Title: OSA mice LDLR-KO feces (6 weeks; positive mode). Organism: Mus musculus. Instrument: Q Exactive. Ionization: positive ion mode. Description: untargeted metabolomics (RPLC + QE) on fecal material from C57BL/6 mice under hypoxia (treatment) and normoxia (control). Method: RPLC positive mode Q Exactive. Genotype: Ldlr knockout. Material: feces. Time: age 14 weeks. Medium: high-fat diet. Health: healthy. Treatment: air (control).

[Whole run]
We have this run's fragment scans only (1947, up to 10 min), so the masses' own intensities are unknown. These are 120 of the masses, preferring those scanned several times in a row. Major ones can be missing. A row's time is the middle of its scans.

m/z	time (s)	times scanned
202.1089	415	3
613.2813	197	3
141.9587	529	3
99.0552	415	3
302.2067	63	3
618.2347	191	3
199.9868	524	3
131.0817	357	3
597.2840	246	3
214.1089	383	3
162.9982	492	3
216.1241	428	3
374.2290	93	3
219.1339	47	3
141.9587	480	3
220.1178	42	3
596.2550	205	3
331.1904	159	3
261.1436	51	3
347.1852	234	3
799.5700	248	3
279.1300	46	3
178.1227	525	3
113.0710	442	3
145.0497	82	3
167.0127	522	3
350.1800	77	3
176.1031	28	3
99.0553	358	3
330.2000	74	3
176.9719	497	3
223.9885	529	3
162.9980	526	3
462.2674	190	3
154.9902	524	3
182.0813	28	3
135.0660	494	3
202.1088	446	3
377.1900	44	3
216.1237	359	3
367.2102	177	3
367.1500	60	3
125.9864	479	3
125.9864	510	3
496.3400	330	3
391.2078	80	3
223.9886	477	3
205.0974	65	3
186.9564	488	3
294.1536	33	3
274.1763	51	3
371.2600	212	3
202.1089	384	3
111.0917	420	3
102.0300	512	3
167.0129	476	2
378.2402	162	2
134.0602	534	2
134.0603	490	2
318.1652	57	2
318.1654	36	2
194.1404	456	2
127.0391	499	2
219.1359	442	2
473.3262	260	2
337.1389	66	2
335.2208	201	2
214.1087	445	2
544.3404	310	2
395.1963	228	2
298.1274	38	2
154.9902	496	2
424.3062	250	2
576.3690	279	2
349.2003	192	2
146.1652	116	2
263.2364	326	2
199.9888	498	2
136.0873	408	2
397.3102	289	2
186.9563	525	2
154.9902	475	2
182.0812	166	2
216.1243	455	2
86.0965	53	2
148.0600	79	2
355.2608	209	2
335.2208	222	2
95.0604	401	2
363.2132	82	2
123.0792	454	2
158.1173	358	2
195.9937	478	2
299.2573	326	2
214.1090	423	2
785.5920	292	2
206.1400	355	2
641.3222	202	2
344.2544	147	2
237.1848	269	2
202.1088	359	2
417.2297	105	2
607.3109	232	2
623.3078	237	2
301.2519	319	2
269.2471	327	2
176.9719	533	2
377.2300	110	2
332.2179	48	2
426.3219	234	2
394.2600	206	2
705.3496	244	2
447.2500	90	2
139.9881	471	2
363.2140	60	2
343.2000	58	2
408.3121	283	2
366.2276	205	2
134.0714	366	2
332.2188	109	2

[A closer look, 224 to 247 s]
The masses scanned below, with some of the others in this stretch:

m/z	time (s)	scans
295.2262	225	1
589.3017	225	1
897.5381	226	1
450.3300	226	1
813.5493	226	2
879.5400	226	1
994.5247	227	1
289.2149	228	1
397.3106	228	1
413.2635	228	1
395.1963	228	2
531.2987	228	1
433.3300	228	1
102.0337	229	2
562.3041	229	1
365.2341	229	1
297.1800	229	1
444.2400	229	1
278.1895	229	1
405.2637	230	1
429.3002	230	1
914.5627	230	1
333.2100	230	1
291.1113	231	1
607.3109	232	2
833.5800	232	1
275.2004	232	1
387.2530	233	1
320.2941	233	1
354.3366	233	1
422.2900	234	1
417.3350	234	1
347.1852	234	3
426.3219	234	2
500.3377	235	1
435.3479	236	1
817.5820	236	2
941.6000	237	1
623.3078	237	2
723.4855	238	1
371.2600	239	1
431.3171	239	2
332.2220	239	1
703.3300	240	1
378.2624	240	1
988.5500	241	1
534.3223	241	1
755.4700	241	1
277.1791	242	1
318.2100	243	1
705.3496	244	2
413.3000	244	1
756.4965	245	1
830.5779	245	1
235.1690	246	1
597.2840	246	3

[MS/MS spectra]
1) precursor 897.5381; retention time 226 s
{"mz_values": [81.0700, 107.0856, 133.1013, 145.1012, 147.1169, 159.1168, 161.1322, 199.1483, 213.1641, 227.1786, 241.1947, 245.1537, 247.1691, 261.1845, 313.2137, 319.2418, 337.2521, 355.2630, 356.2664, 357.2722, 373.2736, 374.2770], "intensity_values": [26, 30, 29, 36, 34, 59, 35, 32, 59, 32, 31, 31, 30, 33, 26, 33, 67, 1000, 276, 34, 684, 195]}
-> Tentative composition C48H78N2NaO12+. This ion alone may not settle the call. Estimated probability 0.64.
Annotated peaks:
  m/z 213.1641 C16H21+
  m/z 159.1168 C12H15+

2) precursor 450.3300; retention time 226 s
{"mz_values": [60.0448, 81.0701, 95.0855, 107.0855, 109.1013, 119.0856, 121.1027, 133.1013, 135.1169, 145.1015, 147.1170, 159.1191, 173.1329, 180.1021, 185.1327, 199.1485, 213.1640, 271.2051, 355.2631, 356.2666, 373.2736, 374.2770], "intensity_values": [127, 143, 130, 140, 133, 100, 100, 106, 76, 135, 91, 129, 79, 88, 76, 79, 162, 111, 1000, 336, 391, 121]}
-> Composition C27H45O5+; not identified further. Estimated probability 0.94. Class: Steroids and steroid derivatives. The selected precursor is its M+1 isotope peak.

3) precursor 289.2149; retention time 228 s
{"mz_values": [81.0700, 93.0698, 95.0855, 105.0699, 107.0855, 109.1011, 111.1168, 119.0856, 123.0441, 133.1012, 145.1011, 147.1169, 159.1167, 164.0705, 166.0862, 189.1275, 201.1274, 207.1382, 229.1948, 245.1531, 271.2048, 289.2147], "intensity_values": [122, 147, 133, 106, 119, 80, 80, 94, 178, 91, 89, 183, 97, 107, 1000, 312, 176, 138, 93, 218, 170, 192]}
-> Tentative composition C19H29O2+. Possibly formed in the source. Estimated probability 0.67.
Annotated peaks:
  m/z 289.2147 C19H29O2+ precursor
  m/z 271.2048 C19H27O+ (loss of H2O)
  m/z 245.1531 C16H21O2+ (loss of C3H8)
  m/z 229.1948 C17H25+ (loss of C2H4O2)
  m/z 207.1382 C13H19O2+ (loss of C6H10)
  m/z 201.1274 C14H17O+ (loss of C5H12O)
  m/z 189.1275 C13H17O+
  m/z 159.1167 C12H15+
  m/z 147.1169 C11H15+
  m/z 145.1011 C11H13+
  m/z 133.1012 C10H13+
  m/z 123.0441 C7H7O2+
  m/z 119.0856 C9H11+
  m/z 111.1168 C8H15+
  m/z 109.1011 C8H13+
  m/z 107.0855 C8H11+
  m/z 105.0699 C8H9+
  m/z 95.0855 C7H11+
  m/z 93.0698 C7H9+
  m/z 81.0700 C6H9+

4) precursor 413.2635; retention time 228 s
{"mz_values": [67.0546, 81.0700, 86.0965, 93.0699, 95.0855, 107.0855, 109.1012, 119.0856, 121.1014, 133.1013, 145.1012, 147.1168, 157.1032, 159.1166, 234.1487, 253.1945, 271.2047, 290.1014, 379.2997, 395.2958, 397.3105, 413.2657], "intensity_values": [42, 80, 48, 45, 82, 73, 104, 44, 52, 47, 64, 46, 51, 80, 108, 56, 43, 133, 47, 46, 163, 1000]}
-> By mass alone: 159.1166 C12H15+, 147.1168 C11H15+, 145.1012 C11H13+, 133.1013 C10H13+, 121.1014 C9H13+, 119.0856 C9H11+, 109.1012 C8H13+, 107.0855 C8H11+, 95.0855 C7H11+, 93.0699 C7H9+, 86.0965 C5H12N+, 81.0700 C6H9+, 67.0546 C5H7+. Possible markers: 86.0965 (leucine or isoleucine immonium).

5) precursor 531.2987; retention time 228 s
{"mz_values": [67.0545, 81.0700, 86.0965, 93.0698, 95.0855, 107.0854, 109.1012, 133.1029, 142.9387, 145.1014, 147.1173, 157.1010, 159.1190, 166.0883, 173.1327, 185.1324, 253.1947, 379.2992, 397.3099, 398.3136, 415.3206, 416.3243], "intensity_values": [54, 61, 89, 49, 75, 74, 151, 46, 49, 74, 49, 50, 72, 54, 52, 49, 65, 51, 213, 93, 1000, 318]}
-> Tentative composition C27H47O8S+. This scan alone may not settle the call.

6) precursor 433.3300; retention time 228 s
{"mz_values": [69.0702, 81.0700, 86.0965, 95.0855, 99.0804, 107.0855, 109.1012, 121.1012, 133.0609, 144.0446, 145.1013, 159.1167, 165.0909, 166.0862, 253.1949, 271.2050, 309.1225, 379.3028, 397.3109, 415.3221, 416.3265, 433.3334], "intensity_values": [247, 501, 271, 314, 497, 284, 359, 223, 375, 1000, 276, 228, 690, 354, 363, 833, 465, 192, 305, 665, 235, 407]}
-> Neutral losses: 2 H2O to 397.3109. By mass alone: 159.1167 C12H15+, 145.1013 C11H13+, 121.1012 C9H13+, 109.1012 C8H13+, 107.0855 C8H11+, 95.0855 C7H11+, 86.0965 C5H12N+, 81.0700 C6H9+, 69.0702 C5H9+. Possible markers: 86.0965 (leucine or isoleucine immonium).

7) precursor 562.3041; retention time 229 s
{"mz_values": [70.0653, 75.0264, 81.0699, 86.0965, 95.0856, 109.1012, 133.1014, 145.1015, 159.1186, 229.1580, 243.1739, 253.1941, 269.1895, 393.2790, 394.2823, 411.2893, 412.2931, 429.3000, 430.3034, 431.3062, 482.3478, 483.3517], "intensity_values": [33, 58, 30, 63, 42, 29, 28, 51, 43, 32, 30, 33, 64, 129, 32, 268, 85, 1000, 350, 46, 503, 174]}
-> Tentative composition C27H48NO9S+.

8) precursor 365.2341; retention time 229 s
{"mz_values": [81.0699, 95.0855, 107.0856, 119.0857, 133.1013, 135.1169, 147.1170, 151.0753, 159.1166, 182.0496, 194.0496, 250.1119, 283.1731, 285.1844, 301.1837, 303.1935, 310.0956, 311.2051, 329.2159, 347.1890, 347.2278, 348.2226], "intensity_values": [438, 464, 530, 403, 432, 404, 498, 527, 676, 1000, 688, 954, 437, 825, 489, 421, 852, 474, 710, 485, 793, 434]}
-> By mass alone: 159.1166 C12H15+, 147.1170 C11H15+, 135.1169 C10H15+, 133.1013 C10H13+, 119.0857 C9H11+, 107.0856 C8H11+, 95.0855 C7H11+, 81.0699 C6H9+.

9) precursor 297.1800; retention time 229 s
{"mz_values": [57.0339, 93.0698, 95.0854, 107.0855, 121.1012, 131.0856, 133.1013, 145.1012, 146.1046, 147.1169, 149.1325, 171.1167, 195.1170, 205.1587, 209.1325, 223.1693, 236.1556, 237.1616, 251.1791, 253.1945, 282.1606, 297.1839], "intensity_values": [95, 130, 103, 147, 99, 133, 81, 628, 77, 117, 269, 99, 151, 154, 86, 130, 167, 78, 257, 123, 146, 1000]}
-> By mass alone: 149.1325 C11H17+, 147.1169 C11H15+, 145.1012 C11H13+, 133.1013 C10H13+, 131.0856 C10H11+, 121.1012 C9H13+, 107.0855 C8H11+, 95.0854 C7H11+, 93.0698 C7H9+, 57.0339 C3H5O+.

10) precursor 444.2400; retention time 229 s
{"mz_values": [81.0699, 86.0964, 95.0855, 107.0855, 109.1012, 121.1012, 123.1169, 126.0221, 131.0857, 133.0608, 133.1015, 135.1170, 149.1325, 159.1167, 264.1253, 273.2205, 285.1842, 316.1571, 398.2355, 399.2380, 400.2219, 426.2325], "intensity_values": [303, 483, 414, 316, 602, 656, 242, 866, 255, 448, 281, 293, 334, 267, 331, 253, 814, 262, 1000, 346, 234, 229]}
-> Likely formula C22H37NO6S ([M+H]+, ion C22H38NO6S+). Estimated probability 0.85.
Annotated peaks:
  m/z 426.2325 C22H36NO5S+ (loss of H2O)
  m/z 398.2355 C21H36NO4S+ (loss of CH2O2)
  m/z 316.1571 C15H26NO4S+
  m/z 285.1842 C19H25O2+
  m/z 273.2205 C19H29O+
  m/z 264.1253 C11H22NO4S+
  m/z 159.1167 C12H15+
  m/z 149.1325 C11H17+
  m/z 135.1170 C10H15+
  m/z 133.1015 C10H13+
  m/z 131.0857 C10H11+
  m/z 126.0221 C2H8NO3S+
  m/z 123.1169 C9H15+
  m/z 121.1012 C9H13+
  m/z 109.1012 C8H13+
  m/z 107.0855 C8H11+
  m/z 95.0855 C7H11+
  m/z 86.0964 C5H12N+
  m/z 81.0699 C6H9+

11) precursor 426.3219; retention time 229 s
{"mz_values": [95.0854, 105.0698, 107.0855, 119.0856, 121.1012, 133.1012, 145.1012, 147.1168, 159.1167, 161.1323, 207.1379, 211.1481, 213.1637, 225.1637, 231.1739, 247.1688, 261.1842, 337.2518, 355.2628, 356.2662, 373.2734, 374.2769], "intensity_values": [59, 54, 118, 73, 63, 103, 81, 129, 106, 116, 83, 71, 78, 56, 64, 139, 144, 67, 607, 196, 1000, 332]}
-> cholic acid, CC(CCC(=O)O)C1CCC2C3C(O)CC4CC(O)CCC4(C)C3CC(O)C12C or a close isomer (C24H40O5, [M+NH4]+). Estimated probability 0.97. Class: Steroids and steroid derivatives.
Annotated peaks:
  m/z 373.2734 C24H37O3+ (loss of 2 H2O + NH3)
  m/z 355.2628 C24H35O2+
  m/z 337.2518 C24H33O+
  m/z 231.1739 C16H23O+
  m/z 225.1637 C17H21+
  m/z 213.1637 C16H21+
  m/z 211.1481 C16H19+
  m/z 207.1379 C13H19O2+
  m/z 161.1323 C12H17+
  m/z 159.1167 C12H15+
  m/z 147.1168 C11H15+
  m/z 145.1012 C11H13+
  m/z 133.1012 C10H13+
  m/z 121.1012 C9H13+
  m/z 119.0856 C9H11+
  m/z 107.0855 C8H11+
  m/z 105.0698 C8H9+
  m/z 95.0854 C7H11+
Chance of each structure for C24H40O5 [M+NH4]+:
  0.44 cholic acid, CC(CCC(=O)O)C1CCC2C3C(O)CC4CC(O)CCC4(C)C3CC(O)C12C
  0.10 Muricholic acid, CC(CCC(=O)O)C1CCC2C3C(O)C(O)C4CC(O)CCC4(C)C3CCC12C
  0.07 CC(CCC(=O)O)C1C(O)CC2C3C(O)CC4CCCCC4(C)C3CC(O)C21C
  0.05 CC(CCC(=O)O)C1CC(O)C2C3CCC4CC(O)CCC4(C)C3C(O)CC12C
  0.04 1,3,12-Trihydroxycholan-24-oic acid, CC(CCC(=O)O)C1CCC2C3CCC4CC(O)CC(O)C4(C)C3CC(O)C12C
  0.30 none of these

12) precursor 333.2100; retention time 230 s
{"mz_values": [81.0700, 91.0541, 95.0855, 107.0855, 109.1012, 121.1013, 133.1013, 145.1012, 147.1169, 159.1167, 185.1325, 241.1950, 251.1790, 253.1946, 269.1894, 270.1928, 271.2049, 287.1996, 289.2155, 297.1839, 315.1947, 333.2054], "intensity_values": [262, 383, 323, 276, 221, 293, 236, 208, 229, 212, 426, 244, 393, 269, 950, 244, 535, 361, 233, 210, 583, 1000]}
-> By mass alone: 159.1167 C12H15+, 147.1169 C11H15+, 145.1012 C11H13+, 133.1013 C10H13+, 121.1013 C9H13+, 109.1012 C8H13+, 107.0855 C8H11+, 95.0855 C7H11+, 91.0541 C7H7+, 81.0700 C6H9+. Possible markers: 91.0541 (benzyl or tropylium).

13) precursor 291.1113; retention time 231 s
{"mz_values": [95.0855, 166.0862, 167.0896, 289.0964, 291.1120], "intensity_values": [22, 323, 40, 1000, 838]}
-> Not annotated.

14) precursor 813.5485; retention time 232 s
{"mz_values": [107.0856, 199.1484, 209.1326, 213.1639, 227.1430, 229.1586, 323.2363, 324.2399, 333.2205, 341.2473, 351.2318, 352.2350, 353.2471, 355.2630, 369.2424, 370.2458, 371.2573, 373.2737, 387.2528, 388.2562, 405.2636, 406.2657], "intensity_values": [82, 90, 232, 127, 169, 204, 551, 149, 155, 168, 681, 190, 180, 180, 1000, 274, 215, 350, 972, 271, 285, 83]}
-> Tentative composition C48H77O10+. Estimated probability 0.53.
Annotated peaks:
  m/z 405.2636 C24H37O5+
  m/z 387.2528 C24H35O4+
  m/z 373.2737 C24H37O3+
  m/z 371.2573 C24H35O3+
  m/z 369.2424 C24H33O3+
  m/z 355.2630 C24H35O2+
  m/z 353.2471 C24H33O2+
  m/z 351.2318 C24H31O2+
  m/z 341.2473 C23H33O2+
  m/z 333.2205 C24H29O+
  m/z 323.2363 C23H31O+
  m/z 229.1586 C16H21O+
  m/z 227.1430 C16H19O+
  m/z 213.1639 C16H21+
  m/z 209.1326 C16H17+
  m/z 199.1484 C15H19+
  m/z 107.0856 C8H11+

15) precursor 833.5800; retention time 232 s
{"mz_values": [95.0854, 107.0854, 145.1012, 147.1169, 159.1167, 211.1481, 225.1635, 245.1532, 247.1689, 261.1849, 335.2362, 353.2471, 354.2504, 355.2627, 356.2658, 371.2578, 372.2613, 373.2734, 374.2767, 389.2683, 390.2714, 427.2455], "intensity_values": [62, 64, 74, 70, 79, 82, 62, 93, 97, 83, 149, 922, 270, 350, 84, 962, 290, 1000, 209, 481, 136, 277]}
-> By mass alone: 159.1167 C12H15+, 147.1169 C11H15+, 145.1012 C11H13+, 107.0854 C8H11+, 95.0854 C7H11+.

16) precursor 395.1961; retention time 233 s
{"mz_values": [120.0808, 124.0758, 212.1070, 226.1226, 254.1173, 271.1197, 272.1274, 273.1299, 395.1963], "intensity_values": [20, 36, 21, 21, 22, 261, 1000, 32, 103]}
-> Tentative composition C23H27N2O4+. Estimated probability 0.59.
Annotated peaks:
  m/z 395.1963 C23H27N2O4+ precursor
  m/z 272.1274 C16H18NO3+
  m/z 271.1197 C16H17NO3+•

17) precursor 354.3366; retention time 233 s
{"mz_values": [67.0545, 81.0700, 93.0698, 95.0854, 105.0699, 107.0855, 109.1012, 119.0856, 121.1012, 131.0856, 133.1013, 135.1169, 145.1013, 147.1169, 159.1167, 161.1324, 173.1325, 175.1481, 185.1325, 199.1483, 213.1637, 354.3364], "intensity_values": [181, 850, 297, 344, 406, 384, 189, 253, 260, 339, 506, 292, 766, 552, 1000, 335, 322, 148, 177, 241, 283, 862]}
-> Tentative formulas, best first: C22H44NO2+ 0.56. The first would be C22H43NO2 as [M+H]+. Under C22H44NO2+: fragments: 175.1481 C13H19+, 173.1325 C13H17+, 161.1324 C12H17+, 159.1167 C12H15+, 147.1169 C11H15+, 145.1013 C11H13+, 135.1169 C10H15+, 133.1013 C10H13+, 131.0856 C10H11+, 121.1012 C9H13+, 119.0856 C9H11+, 109.1012 C8H13+, 107.0855 C8H11+, 105.0699 C8H9+, 95.0854 C7H11+, 93.0698 C7H9+, 81.0700 C6H9+, 67.0545 C5H7+.

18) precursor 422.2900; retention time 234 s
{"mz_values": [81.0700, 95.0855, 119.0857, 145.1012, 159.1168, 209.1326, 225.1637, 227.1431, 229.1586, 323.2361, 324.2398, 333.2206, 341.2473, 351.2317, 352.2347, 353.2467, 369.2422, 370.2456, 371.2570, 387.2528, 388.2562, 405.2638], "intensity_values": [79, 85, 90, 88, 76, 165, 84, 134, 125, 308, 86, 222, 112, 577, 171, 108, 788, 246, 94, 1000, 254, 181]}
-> [M+NH4]+ of C24H36O5; a weak lead is 3a-7,12-diketo-cholanic-acid, CC(CCC(=O)O)C1CCC2C3C(=O)CC4CC(O)CCC4(C)C3CC(=O)C12C or something close to it. Estimated probability 0.66. Class: Steroids and steroid derivatives.
Annotated peaks:
  m/z 405.2638 C24H37O5+ (loss of NH3)
  m/z 387.2528 C24H35O4+ (loss of H2O + NH3)
  m/z 369.2422 C24H33O3+ (loss of 2 H2O + NH3)
  m/z 351.2317 C24H31O2+
  m/z 341.2473 C23H33O2+
  m/z 333.2206 C24H29O+
  m/z 323.2361 C23H31O+
  m/z 229.1586 C16H21O+
  m/z 227.1431 C16H19O+
  m/z 225.1637 C17H21+
  m/z 209.1326 C16H17+
  m/z 159.1168 C12H15+
  m/z 145.1012 C11H13+
  m/z 119.0857 C9H11+
  m/z 95.0855 C7H11+
  m/z 81.0700 C6H9+
Chance of each structure for C24H36O5 [M+NH4]+:
  0.34 3a-7,12-diketo-cholanic-acid, CC(CCC(=O)O)C1CCC2C3C(=O)CC4CC(O)CCC4(C)C3CC(=O)C12C
  0.05 3alpha-Hydroxy-1,7-dioxo-5beta-cholan-24-oic Acid, CC(CCC(=O)O)C1CCC2C3C(=O)CC4CC(O)CC(=O)C4(C)C3CCC12C
  0.03 CC(CCC(=O)O)C1CCC2C3CC(=O)C4CC(=O)CCC4(C)C3CC(O)C12C
  0.58 none of these

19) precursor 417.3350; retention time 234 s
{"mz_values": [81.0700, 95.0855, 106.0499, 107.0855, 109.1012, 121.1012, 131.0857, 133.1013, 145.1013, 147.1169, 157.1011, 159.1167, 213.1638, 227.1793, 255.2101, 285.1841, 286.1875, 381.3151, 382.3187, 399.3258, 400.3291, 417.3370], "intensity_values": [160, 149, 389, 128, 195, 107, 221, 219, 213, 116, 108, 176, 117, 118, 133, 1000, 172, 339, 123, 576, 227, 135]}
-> Likely formula C27H48O5 ([M+H-2H2O]+, ion C27H45O3+). Estimated probability 0.85. Class: Steroids and steroid derivatives.
Annotated peaks:
  m/z 417.3370 C27H45O3+ precursor
  m/z 399.3258 C27H43O2+ (loss of H2O)
  m/z 381.3151 C27H41O+ (loss of 2 H2O)
  m/z 255.2101 C19H27+
  m/z 227.1793 C17H23+
  m/z 213.1638 C16H21+
  m/z 159.1167 C12H15+
  m/z 157.1011 C12H13+
  m/z 147.1169 C11H15+
  m/z 145.1013 C11H13+
  m/z 133.1013 C10H13+
  m/z 131.0857 C10H11+
  m/z 121.1012 C9H13+
  m/z 109.1012 C8H13+
  m/z 107.0855 C8H11+
  m/z 95.0855 C7H11+
  m/z 81.0700 C6H9+
Chance of each structure for C27H48O5 [M+H-2H2O]+:
  0.06 CC(CO)CC(O)CC(C)C1CCC2C3C(O)CC4CC(O)CCC4(C)C3CC(O)C12C
  0.05 Latimerol, CC(CCCC(CO)CO)C1CCC2C3C(O)CC4CC(O)CCC4(C)C3CC(O)C12C
  0.04 5beta-Bufol, CC(CCCC(C)(O)CO)C1CCC2C3C(O)CC4CC(O)CCC4(C)C3CC(O)C12C
  0.85 none of these

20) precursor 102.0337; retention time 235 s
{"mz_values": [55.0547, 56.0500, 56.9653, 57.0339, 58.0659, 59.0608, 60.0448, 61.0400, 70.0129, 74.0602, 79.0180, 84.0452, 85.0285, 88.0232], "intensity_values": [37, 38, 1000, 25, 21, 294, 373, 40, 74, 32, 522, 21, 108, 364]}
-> Not annotated.

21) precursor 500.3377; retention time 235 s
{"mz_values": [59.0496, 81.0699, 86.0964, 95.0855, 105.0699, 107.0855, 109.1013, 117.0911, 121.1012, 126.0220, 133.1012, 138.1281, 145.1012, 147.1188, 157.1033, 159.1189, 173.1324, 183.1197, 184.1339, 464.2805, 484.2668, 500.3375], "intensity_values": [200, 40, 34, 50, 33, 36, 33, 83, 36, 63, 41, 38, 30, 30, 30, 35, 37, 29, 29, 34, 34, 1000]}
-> By mass alone: 173.1324 C13H17+, 145.1012 C11H13+, 138.1281 C9H16N+, 133.1012 C10H13+, 121.1012 C9H13+, 109.1013 C8H13+, 107.0855 C8H11+, 105.0699 C8H9+, 95.0855 C7H11+, 86.0964 C5H12N+, 81.0699 C6H9+, 59.0496 C3H7O+. Possible markers: 86.0964 (leucine or isoleucine immonium).

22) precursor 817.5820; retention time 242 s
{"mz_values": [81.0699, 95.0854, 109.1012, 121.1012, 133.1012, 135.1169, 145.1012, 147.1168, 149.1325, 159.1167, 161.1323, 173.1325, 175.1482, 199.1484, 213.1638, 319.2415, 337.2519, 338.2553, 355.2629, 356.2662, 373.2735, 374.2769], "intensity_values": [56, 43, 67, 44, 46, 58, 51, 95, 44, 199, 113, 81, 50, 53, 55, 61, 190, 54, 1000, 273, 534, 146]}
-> This mass peaks at the same time as that of scan 11, and the two masses fit one molecule, C24H40O5, as [M+NH4]+ there and [2M+H]+ here. So this ion is probably C48H81O10+.
Annotated peaks:
  m/z 373.2735 C24H37O3+
  m/z 355.2629 C24H35O2+
  m/z 337.2519 C24H33O+
  m/z 319.2415 C24H31+
  m/z 213.1638 C16H21+
  m/z 199.1484 C15H19+
  m/z 175.1482 C13H19+
  m/z 173.1325 C13H17+
  m/z 161.1323 C12H17+
  m/z 159.1167 C12H15+
  m/z 149.1325 C11H17+
  m/z 147.1168 C11H15+
  m/z 145.1012 C11H13+
  m/z 135.1169 C10H15+
  m/z 133.1012 C10H13+
  m/z 121.1012 C9H13+
  m/z 109.1012 C8H13+
  m/z 95.0854 C7H11+
  m/z 81.0699 C6H9+

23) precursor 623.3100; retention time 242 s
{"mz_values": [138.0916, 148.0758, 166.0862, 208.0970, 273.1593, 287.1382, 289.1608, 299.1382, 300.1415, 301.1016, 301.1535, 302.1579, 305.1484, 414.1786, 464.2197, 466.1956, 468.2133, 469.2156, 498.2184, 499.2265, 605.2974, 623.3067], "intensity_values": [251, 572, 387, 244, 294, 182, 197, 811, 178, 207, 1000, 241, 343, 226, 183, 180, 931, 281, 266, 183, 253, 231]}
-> Likely formula C33H42N4O8 ([M+H]+, ion C33H43N4O8+). Estimated probability 0.93. Class: Tetrapyrroles and derivatives.
Annotated peaks:
  m/z 623.3067 C33H43N4O8+ precursor
  m/z 605.2974 C33H41N4O7+ (loss of H2O)
  m/z 498.2184 C30H30N2O5+•
  m/z 468.2133 C25H30N3O6+
  m/z 466.1956 C25H28N3O6+
  m/z 305.1484 C16H21N2O4+
  m/z 301.1535 C17H21N2O3+
  m/z 299.1382 C17H19N2O3+
  m/z 289.1608 C21H21O+
  m/z 287.1382 C16H19N2O3+
  m/z 273.1593 C16H21N2O2+
  m/z 208.0970 C11H14NO3+
  m/z 166.0862 C9H12NO2+
  m/z 148.0758 C9H10NO+
  m/z 138.0916 C8H12NO+

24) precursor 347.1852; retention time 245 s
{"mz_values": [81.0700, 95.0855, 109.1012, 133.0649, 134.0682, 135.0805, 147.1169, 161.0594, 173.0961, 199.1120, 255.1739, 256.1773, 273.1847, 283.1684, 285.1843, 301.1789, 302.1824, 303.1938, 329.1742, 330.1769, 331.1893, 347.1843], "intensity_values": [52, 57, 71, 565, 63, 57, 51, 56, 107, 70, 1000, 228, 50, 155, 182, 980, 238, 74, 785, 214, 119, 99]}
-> Likely formula C20H26O5 ([M+H]+, ion C20H27O5+). Estimated probability 0.96.
Annotated peaks:
  m/z 347.1843 C20H27O5+ precursor
  m/z 329.1742 C20H25O4+ (loss of H2O)
  m/z 303.1938 C19H27O3+ (loss of CO2)
  m/z 301.1789 C19H25O3+ (loss of CH2O2)
  m/z 285.1843 C19H25O2+ (loss of CH2O3)
  m/z 283.1684 C19H23O2+ (loss of CH2O2 + H2O)
  m/z 273.1847 C18H25O2+ (loss of C2H2O3)
  m/z 255.1739 C18H23O+ (loss of C2H4O4)
  m/z 199.1120 C14H15O+
  m/z 173.0961 C12H13O+
  m/z 161.0594 C10H9O2+
  m/z 147.1169 C11H15+
  m/z 135.0805 C9H11O+
  m/z 133.0649 C9H9O+
  m/z 109.1012 C8H13+
  m/z 95.0855 C7H11+
  m/z 81.0700 C6H9+

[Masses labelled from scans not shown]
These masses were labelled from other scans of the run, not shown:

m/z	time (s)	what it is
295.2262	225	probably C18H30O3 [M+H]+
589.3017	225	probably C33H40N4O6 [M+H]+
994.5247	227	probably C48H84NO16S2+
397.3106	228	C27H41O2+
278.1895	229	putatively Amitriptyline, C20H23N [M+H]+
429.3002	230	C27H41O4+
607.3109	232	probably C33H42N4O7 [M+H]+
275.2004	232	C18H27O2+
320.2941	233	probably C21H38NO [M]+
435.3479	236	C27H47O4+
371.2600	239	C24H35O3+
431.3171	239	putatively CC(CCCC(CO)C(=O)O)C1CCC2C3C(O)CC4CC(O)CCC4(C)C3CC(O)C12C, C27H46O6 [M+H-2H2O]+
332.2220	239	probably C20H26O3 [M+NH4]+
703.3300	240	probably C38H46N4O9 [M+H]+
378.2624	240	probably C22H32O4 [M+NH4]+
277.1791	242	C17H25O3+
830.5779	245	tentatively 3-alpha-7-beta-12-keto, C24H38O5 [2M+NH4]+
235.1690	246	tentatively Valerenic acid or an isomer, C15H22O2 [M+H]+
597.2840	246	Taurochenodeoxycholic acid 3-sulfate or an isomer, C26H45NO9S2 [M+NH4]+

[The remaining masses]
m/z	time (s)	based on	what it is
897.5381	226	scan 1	tentatively C48H78N2NaO12+
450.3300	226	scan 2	perhaps an isotope peak of C27H45O5+
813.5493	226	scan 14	tentatively C48H77O10+
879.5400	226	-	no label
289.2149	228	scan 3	tentatively C19H29O2+
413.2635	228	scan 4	no label
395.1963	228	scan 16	tentatively C23H27N2O4+
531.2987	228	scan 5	tentatively C27H47O8S+
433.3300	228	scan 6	no label
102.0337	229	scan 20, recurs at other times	no label (perhaps background, or a peak's tail)
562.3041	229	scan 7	tentatively C27H48NO9S+
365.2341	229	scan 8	no label
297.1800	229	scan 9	no label
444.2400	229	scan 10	probably C22H37NO6S [M+H]+
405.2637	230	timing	probably [M+H]+ of the molecule that gives 422.2900 (tentatively 3a-7,12-diketo-cholanic-acid or an isomer)
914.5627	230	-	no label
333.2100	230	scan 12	no label
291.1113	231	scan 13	no label
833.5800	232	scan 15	no label
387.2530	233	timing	probably [M+H-H2O]+ of the molecule that gives 422.2900 (tentatively 3a-7,12-diketo-cholanic-acid or an isomer)
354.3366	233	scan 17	no label
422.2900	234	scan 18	tentatively 3a-7,12-diketo-cholanic-acid or an isomer, C24H36O5 [M+NH4]+
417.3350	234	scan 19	probably C27H48O5 [M+H-2H2O]+
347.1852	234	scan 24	probably C20H26O5 [M+H]+
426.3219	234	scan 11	cholic acid or an isomer, C24H40O5 [M+NH4]+
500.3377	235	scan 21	no label
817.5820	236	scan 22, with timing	probably [2M+H]+ of the molecule that gives 426.3219 (cholic acid or an isomer)
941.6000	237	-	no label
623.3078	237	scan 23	probably C33H42N4O8 [M+H]+
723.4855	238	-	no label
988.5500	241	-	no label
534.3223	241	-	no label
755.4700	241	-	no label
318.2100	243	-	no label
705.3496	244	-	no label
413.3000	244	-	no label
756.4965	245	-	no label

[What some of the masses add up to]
- At 234 s, 3 masses probably come from one molecule, tentatively 3a-7,12-diketo-cholanic-acid or an isomer (C24H36O5): 422.2900 [M+NH4]+, 405.2637 [M+H]+ and 387.2530 [M+H-H2O]+.
- At 234 s, 2 masses probably come from one molecule, cholic acid or an isomer (C24H40O5): 426.3219 [M+NH4]+ and 817.5820 [2M+H]+.